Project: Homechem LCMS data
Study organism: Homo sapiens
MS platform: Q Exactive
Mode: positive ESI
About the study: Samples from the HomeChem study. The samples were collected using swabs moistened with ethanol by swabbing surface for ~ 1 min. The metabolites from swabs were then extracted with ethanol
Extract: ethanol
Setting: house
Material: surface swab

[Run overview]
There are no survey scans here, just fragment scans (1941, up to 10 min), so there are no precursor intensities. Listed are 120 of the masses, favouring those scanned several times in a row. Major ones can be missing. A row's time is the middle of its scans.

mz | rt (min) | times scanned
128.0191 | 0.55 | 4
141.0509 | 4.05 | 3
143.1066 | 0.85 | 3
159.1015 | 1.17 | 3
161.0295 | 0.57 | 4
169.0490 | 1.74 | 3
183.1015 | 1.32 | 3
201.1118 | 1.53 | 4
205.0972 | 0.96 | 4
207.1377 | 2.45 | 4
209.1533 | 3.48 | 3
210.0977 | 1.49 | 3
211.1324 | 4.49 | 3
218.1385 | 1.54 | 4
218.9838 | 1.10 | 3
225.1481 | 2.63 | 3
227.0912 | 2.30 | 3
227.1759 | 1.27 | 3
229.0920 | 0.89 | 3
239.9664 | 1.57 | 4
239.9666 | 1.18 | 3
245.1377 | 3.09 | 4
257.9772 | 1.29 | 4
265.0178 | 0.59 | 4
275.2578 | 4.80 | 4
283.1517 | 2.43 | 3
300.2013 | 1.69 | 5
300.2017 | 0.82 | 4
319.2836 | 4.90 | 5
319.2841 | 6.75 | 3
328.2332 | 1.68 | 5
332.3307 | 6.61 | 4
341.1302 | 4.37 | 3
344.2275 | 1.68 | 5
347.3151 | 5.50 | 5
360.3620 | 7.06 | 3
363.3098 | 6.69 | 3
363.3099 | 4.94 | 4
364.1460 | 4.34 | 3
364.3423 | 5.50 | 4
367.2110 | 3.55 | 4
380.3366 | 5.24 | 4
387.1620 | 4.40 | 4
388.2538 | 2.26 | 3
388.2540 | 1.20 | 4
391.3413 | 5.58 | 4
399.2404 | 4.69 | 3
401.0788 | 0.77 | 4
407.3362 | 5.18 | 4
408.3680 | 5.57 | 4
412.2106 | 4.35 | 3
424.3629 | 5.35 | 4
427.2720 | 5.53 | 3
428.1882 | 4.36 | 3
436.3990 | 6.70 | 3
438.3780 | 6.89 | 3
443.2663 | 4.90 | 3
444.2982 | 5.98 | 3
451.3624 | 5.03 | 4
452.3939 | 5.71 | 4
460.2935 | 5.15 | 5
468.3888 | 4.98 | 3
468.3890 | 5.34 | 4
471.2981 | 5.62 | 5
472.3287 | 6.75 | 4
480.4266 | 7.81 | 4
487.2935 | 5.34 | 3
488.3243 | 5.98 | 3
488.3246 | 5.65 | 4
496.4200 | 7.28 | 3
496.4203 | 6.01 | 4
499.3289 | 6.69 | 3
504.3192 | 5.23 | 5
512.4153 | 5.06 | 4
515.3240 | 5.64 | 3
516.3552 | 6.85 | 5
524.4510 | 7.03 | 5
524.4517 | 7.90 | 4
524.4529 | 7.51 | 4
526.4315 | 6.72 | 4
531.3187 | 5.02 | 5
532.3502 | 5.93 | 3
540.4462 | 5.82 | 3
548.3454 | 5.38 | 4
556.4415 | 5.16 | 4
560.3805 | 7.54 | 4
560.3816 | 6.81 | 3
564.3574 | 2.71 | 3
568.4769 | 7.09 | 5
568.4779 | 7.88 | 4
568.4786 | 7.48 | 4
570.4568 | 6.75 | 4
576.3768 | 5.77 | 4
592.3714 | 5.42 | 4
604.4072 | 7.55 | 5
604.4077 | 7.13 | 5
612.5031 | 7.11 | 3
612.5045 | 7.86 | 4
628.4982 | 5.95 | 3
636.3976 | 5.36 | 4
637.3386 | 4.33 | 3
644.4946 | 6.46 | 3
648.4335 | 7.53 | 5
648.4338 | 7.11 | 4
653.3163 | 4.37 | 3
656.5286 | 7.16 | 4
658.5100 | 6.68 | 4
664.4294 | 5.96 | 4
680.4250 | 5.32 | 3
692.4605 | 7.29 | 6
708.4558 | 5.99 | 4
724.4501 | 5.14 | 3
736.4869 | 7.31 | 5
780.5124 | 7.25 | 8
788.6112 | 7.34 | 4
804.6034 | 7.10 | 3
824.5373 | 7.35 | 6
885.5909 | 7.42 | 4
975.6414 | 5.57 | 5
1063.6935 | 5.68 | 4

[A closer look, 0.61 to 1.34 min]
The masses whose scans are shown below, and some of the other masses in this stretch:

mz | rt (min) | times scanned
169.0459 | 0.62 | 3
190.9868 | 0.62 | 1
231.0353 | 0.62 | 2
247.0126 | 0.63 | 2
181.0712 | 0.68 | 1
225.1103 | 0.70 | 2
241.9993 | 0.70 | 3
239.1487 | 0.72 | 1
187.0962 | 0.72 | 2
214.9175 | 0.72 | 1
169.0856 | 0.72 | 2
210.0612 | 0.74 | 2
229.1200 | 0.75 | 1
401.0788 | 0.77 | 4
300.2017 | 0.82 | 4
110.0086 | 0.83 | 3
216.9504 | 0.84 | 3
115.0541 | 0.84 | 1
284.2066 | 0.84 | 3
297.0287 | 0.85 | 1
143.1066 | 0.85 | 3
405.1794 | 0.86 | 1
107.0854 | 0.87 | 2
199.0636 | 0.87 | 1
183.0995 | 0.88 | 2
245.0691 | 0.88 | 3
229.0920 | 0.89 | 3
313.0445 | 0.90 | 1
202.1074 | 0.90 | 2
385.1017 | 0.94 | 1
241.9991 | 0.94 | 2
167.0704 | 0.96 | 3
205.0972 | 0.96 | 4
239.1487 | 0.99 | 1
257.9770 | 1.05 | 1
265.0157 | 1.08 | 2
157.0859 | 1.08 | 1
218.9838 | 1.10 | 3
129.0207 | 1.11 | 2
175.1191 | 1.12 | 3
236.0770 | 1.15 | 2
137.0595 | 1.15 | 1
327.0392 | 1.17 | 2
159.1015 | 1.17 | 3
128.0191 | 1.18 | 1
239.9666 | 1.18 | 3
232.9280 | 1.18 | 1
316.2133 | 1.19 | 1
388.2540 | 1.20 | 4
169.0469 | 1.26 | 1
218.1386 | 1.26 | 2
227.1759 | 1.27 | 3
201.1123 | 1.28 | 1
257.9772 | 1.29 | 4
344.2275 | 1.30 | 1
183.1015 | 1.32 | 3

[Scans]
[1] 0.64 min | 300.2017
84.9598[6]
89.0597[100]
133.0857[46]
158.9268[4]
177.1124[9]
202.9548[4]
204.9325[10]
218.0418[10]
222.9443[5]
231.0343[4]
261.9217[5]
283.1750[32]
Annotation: Likely Hexaethylene glycol, OCCOCCOCCOCCOCCOCCO (C12H26O7, [M+NH4]+).
Peak formulas, by exact mass:
  m/z 89.0597 C4H9O2+ (*CCOCCO)
  m/z 283.1750 C12H27O7+ loss of NH3
Structure candidates for C12H26O7 [M+NH4]+, most likely first:
  Hexaethylene glycol, OCCOCCOCCOCCOCCOCCO (0.78)
  none of these (0.22)

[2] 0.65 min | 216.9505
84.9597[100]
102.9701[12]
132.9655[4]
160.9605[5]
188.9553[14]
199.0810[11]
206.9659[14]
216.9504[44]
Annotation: Likely inorganic or metal-containing ion.

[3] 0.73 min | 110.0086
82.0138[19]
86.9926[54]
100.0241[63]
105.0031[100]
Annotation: Likely magnesium adduct ion: MgC3H4NO2+.

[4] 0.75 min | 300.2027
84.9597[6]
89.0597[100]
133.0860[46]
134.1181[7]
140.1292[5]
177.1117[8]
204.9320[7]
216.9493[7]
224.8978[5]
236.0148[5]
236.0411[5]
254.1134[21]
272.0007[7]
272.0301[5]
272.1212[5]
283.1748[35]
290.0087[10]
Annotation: Low-mass fragments fit 89.0597 C4H9O2+.

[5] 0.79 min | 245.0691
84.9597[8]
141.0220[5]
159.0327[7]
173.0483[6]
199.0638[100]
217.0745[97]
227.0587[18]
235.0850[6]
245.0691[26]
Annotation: Likely metal adduct ion.

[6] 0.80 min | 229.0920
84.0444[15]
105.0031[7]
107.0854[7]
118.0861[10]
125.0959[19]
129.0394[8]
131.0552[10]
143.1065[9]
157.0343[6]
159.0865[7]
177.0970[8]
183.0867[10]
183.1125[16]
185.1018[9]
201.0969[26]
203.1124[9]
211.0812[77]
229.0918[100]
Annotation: Losses from the precursor: H2O to 211.0812, CO to 201.0969, CO2 to 185.1018, CH2O2 to 183.0867. Low-mass fragments fit 118.0861 C5H12NO2+, 84.0444 C4H6NO+.

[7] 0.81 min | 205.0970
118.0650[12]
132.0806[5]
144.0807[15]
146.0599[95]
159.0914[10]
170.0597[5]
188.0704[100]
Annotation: Level 2: Tryptophan | C11H12N2O2 | [M+H]+ | NC(Cc1c[nH]c2ccccc12)C(=O)O The isomer O=C(O)CNCc1c[nH]c2ccccc12 fits about as well. Class: Indoles and derivatives.
Peak formulas, by exact mass:
  m/z 118.0650 C8H8N+ loss of C3H5NO2
  m/z 132.0806 C9H10N+ loss of C2H3NO2
  m/z 144.0807 C10H10N+ loss of CH3NO2
  m/z 146.0599 C9H8NO+ loss of C2H5NO
  m/z 159.0914 C10H11N2+ loss of CH2O2
  m/z 170.0597 C11H8NO+ loss of H2O + NH3
  m/z 188.0704 C11H10NO2+ loss of NH3

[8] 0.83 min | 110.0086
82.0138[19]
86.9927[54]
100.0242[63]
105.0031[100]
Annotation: Likely magnesium adduct ion: MgC3H4NO2+.

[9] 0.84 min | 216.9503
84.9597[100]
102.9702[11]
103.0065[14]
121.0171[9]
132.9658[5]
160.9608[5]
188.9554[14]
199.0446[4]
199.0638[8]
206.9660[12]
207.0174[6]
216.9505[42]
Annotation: Likely inorganic or metal-containing ion.

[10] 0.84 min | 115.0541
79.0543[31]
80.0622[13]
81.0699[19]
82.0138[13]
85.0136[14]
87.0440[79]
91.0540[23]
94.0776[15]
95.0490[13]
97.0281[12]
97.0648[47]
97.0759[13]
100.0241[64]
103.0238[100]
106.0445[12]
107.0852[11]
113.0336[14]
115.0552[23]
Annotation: Losses from the precursor: HF to 95.0490. Low-mass fragments fit 95.0490 C6H7O+.

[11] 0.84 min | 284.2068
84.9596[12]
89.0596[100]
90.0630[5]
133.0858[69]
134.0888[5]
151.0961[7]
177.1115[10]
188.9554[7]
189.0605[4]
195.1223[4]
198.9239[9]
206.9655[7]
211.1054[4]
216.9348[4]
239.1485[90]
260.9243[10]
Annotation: [M+NH4]+ of C12H26O6; best candidate, uncertain: 3,6,9,12,15-Pentaoxaheptadecan-1-ol, CCOCCOCCOCCOCCOCCO. Class: Organooxygen compounds.
Peak formulas, by exact mass:
  m/z 89.0596 C4H9O2+
  m/z 151.0961 C6H15O4+
  m/z 195.1223 C8H19O5+ loss of C4H11NO
  m/z 239.1485 C10H23O6+ loss of C2H7N
Structure candidates for C12H26O6 [M+NH4]+, most likely first:
  3,6,9,12,15-Pentaoxaheptadecan-1-ol, CCOCCOCCOCCOCCOCCO (0.53)
  none of these (0.47)

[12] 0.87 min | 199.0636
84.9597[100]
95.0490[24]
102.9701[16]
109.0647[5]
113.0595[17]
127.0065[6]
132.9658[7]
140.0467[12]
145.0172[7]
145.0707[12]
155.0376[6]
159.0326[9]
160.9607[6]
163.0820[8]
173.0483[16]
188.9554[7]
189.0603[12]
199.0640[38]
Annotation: Low-mass fragments fit 109.0647 C7H9O+, 95.0490 C6H7O+.

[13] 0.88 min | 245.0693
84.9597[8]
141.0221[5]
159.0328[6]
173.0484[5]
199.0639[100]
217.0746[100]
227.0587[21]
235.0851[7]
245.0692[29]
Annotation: Likely metal adduct ion.

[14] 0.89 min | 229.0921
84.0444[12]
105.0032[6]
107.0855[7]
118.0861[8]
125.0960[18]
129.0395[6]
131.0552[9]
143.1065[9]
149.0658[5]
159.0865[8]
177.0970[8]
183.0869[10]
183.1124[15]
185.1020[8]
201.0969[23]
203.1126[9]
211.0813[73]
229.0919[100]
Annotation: Losses from the precursor: H2O to 211.0813, CO to 201.0969, CO2 to 185.1020, CH2O2 to 183.0869. Low-mass fragments fit 118.0861 C5H12NO2+, 84.0444 C4H6NO+.

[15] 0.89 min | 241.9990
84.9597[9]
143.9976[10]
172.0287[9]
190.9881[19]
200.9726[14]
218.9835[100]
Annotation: Likely inorganic or metal-containing ion.

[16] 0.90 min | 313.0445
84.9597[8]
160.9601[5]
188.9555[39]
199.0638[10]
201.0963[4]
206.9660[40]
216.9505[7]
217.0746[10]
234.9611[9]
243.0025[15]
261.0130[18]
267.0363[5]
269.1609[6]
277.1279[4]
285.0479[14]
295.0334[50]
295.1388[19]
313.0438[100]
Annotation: Losses from the precursor: H2O to 295.0334. Candidate ion formulas, none certain: C18H14ClOS+ 0.18.

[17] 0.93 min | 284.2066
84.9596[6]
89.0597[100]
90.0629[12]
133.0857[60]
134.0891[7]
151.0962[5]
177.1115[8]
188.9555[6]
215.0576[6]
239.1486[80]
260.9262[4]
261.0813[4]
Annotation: C12H30NO6+; most likely C12H26O6 as [M+NH4]+. No structure assigned. This scan alone may not settle the call.
Peak formulas, by exact mass:
  m/z 89.0597 C4H9O2+
  m/z 151.0962 C6H15O4+
  m/z 239.1486 C10H23O6+ loss of C2H7N
Structure candidates for C12H26O6 [M+NH4]+, most likely first:
  3,6,9,12,15-Pentaoxaheptadecan-1-ol, CCOCCOCCOCCOCCOCCO (0.25)
  none of these (0.75)

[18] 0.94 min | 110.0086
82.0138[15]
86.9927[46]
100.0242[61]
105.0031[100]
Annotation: Likely magnesium adduct ion: MgC3H4NO2+.

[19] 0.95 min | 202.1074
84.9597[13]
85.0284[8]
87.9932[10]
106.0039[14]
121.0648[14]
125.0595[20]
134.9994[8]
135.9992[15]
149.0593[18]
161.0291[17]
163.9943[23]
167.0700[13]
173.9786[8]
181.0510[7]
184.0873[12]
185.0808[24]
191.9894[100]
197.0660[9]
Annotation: Composition C9H16NO4+; not identified further. This scan alone may not settle the call. Much of the strong signal is not assigned to this ion.

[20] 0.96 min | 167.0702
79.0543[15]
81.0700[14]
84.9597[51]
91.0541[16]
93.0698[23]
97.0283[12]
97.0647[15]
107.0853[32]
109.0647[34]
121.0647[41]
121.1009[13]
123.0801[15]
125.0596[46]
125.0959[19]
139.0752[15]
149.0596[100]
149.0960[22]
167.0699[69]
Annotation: C9H11O3+; most likely C9H10O3 as [M+H]+. No structure assigned.
Peak formulas, by exact mass:
  m/z 79.0543 C6H7+ loss of C3H4O3
  m/z 81.0700 C6H9+ loss of C3H2O3
  m/z 91.0541 C7H7+ loss of C2H4O3
  m/z 93.0698 C7H9+ loss of C2H2O3
  m/z 97.0283 C5H5O2+ loss of C4H6O
  m/z 97.0647 C6H9O+ loss of C3H2O2
  m/z 109.0647 C7H9O+ loss of C2H2O2
  m/z 121.0647 C8H9O+ loss of CH2O2
  m/z 123.0801 C8H11O+ loss of CO2
  m/z 125.0596 C7H9O2+ loss of C2H2O
  m/z 139.0752 C8H11O2+ loss of CO
  m/z 149.0596 C9H9O2+ loss of H2O
  m/z 167.0699 precursor

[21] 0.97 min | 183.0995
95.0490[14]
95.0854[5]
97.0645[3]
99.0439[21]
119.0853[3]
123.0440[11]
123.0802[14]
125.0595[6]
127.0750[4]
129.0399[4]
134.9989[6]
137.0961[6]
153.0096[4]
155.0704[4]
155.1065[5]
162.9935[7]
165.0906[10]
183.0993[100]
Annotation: Low-mass fragments fit 155.1065 C9H15O2+, 127.0750 C7H11O2+, 125.0595 C7H9O2+, 123.0802 C8H11O+, 123.0440 C7H7O2+, 119.0853 C9H11+, 99.0439 C5H7O2+, 97.0645 C6H9O+, 95.0854 C7H11+, 95.0490 C6H7O+.

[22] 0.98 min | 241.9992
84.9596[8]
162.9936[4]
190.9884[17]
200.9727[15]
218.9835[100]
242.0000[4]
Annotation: Likely inorganic or metal-containing ion.

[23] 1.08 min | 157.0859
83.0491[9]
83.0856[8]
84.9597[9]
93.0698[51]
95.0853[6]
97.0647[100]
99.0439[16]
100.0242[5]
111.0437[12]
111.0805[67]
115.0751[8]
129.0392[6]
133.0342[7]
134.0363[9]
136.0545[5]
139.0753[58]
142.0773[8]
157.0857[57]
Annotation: Composition C8H13O3+; not identified further.
Peak formulas, by exact mass:
  m/z 83.0491 C5H7O+ loss of C3H6O2
  m/z 83.0856 C6H11+ loss of C2H2O3
  m/z 93.0698 C7H9+ loss of CH2O2 + H2O
  m/z 95.0853 C7H11+ loss of CH2O3
  m/z 97.0647 C6H9O+ loss of C2H4O2
  m/z 99.0439 C5H7O2+ loss of C3H6O
  m/z 111.0437 C6H7O2+ loss of C2H6O
  m/z 111.0805 C7H11O+ loss of CH2O2
  m/z 115.0751 C6H11O2+ loss of C2H2O
  m/z 139.0753 C8H11O2+ loss of H2O
  m/z 157.0857 precursor

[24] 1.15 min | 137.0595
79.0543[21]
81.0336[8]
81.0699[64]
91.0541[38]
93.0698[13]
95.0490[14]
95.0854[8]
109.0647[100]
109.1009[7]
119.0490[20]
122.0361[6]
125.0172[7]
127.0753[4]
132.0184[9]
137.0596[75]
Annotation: Composition C8H9O2+; not identified further.
Peak formulas, by exact mass:
  m/z 79.0543 C6H7+ loss of C2H2O2
  m/z 81.0336 C5H5O+ loss of C3H4O
  m/z 81.0699 C6H9+ loss of C2O2
  m/z 91.0541 C7H7+ loss of CH2O2
  m/z 93.0698 C7H9+ loss of CO2
  m/z 95.0490 C6H7O+ loss of C2H2O
  m/z 109.0647 C7H9O+ loss of CO
  m/z 119.0490 C8H7O+ loss of H2O
  m/z 137.0596 precursor

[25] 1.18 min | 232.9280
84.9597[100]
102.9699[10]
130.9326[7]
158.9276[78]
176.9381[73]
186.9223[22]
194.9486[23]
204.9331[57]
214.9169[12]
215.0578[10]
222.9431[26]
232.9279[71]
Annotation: Likely inorganic or metal-containing ion.

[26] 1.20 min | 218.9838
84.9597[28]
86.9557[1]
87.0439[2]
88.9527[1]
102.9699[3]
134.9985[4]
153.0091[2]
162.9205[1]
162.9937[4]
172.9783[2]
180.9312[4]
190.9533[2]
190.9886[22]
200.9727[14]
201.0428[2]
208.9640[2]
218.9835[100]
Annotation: Likely calcium adduct ion: CaC8H5NO4+.

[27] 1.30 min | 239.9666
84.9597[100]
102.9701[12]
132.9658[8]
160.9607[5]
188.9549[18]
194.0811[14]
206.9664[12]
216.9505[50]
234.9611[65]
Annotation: Likely inorganic or metal-containing ion.

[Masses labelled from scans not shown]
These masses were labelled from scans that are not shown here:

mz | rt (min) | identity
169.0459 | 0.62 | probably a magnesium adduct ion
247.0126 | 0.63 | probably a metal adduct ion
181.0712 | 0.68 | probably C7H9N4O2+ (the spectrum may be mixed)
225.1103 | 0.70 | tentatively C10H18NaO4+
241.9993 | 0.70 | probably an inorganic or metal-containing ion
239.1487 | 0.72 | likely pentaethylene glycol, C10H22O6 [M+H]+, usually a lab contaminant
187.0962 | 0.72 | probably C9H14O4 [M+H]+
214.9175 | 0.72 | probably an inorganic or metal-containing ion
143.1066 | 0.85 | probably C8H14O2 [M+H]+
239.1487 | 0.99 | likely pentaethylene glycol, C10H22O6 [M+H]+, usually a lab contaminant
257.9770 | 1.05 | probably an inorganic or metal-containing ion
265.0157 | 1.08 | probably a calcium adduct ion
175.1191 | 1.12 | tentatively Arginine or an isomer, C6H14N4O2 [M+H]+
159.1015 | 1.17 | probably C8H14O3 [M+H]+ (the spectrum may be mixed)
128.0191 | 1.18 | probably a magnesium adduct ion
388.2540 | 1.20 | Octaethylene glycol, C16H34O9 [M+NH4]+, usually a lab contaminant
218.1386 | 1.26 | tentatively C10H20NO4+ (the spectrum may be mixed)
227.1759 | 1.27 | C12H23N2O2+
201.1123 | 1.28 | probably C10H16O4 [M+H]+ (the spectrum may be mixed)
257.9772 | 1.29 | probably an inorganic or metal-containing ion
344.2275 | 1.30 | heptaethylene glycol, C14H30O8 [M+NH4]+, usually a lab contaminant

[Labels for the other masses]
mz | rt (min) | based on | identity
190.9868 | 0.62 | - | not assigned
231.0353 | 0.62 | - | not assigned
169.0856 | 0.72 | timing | probably [M+H-H2O]+ of the molecule that gives 187.0962 (C9H14O4)
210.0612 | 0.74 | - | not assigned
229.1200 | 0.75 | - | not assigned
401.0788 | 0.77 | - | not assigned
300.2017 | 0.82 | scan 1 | likely Hexaethylene glycol, C12H26O7 [M+NH4]+, usually a lab contaminant
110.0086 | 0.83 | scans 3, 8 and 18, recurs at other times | probably a magnesium adduct ion (perhaps background, or a peak's tail)
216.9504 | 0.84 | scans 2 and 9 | probably an inorganic or metal-containing ion
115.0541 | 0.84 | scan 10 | not assigned
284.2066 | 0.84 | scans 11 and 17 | tentatively 3,6,9,12,15-Pentaoxaheptadecan-1-ol, C12H26O6 [M+NH4]+, usually a lab contaminant
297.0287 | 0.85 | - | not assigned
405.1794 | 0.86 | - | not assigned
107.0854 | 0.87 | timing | probably [M+H-2H2O]+ of the molecule that gives 143.1066 (C8H14O2)
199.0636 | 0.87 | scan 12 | not assigned
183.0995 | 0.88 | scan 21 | not assigned
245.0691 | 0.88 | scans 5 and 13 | probably a metal adduct ion
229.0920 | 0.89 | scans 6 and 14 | not assigned
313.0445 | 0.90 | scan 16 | not assigned
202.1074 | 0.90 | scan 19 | probably C9H16NO4+ (the spectrum may be mixed)
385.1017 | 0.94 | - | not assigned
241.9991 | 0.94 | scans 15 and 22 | probably an inorganic or metal-containing ion
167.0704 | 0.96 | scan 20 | probably C9H10O3 [M+H]+
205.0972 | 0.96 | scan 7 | putatively Tryptophan or an isomer, C11H12N2O2 [M+H]+
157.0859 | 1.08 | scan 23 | C8H13O3+
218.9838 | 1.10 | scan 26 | probably a calcium adduct ion
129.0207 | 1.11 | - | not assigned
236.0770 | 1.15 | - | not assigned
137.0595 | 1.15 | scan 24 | C8H9O2+
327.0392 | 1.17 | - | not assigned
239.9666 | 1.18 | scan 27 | probably an inorganic or metal-containing ion
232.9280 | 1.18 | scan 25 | probably an inorganic or metal-containing ion
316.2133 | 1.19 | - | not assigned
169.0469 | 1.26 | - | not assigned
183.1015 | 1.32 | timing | probably [M+H-H2O]+ of the molecule that gives 201.1123 (C10H16O4)

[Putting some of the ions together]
- At 0.72 min, 2 masses probably come from one molecule, C9H14O4: 187.0962 [M+H]+ and 169.0856 [M+H-H2O]+.
- At 0.85 min, 2 masses probably come from one molecule, C8H14O2: 143.1066 [M+H]+ and 107.0854 [M+H-2H2O]+.
- At 1.28 min, 2 masses probably come from one molecule, C10H16O4: 201.1123 [M+H]+ and 183.1015 [M+H-H2O]+.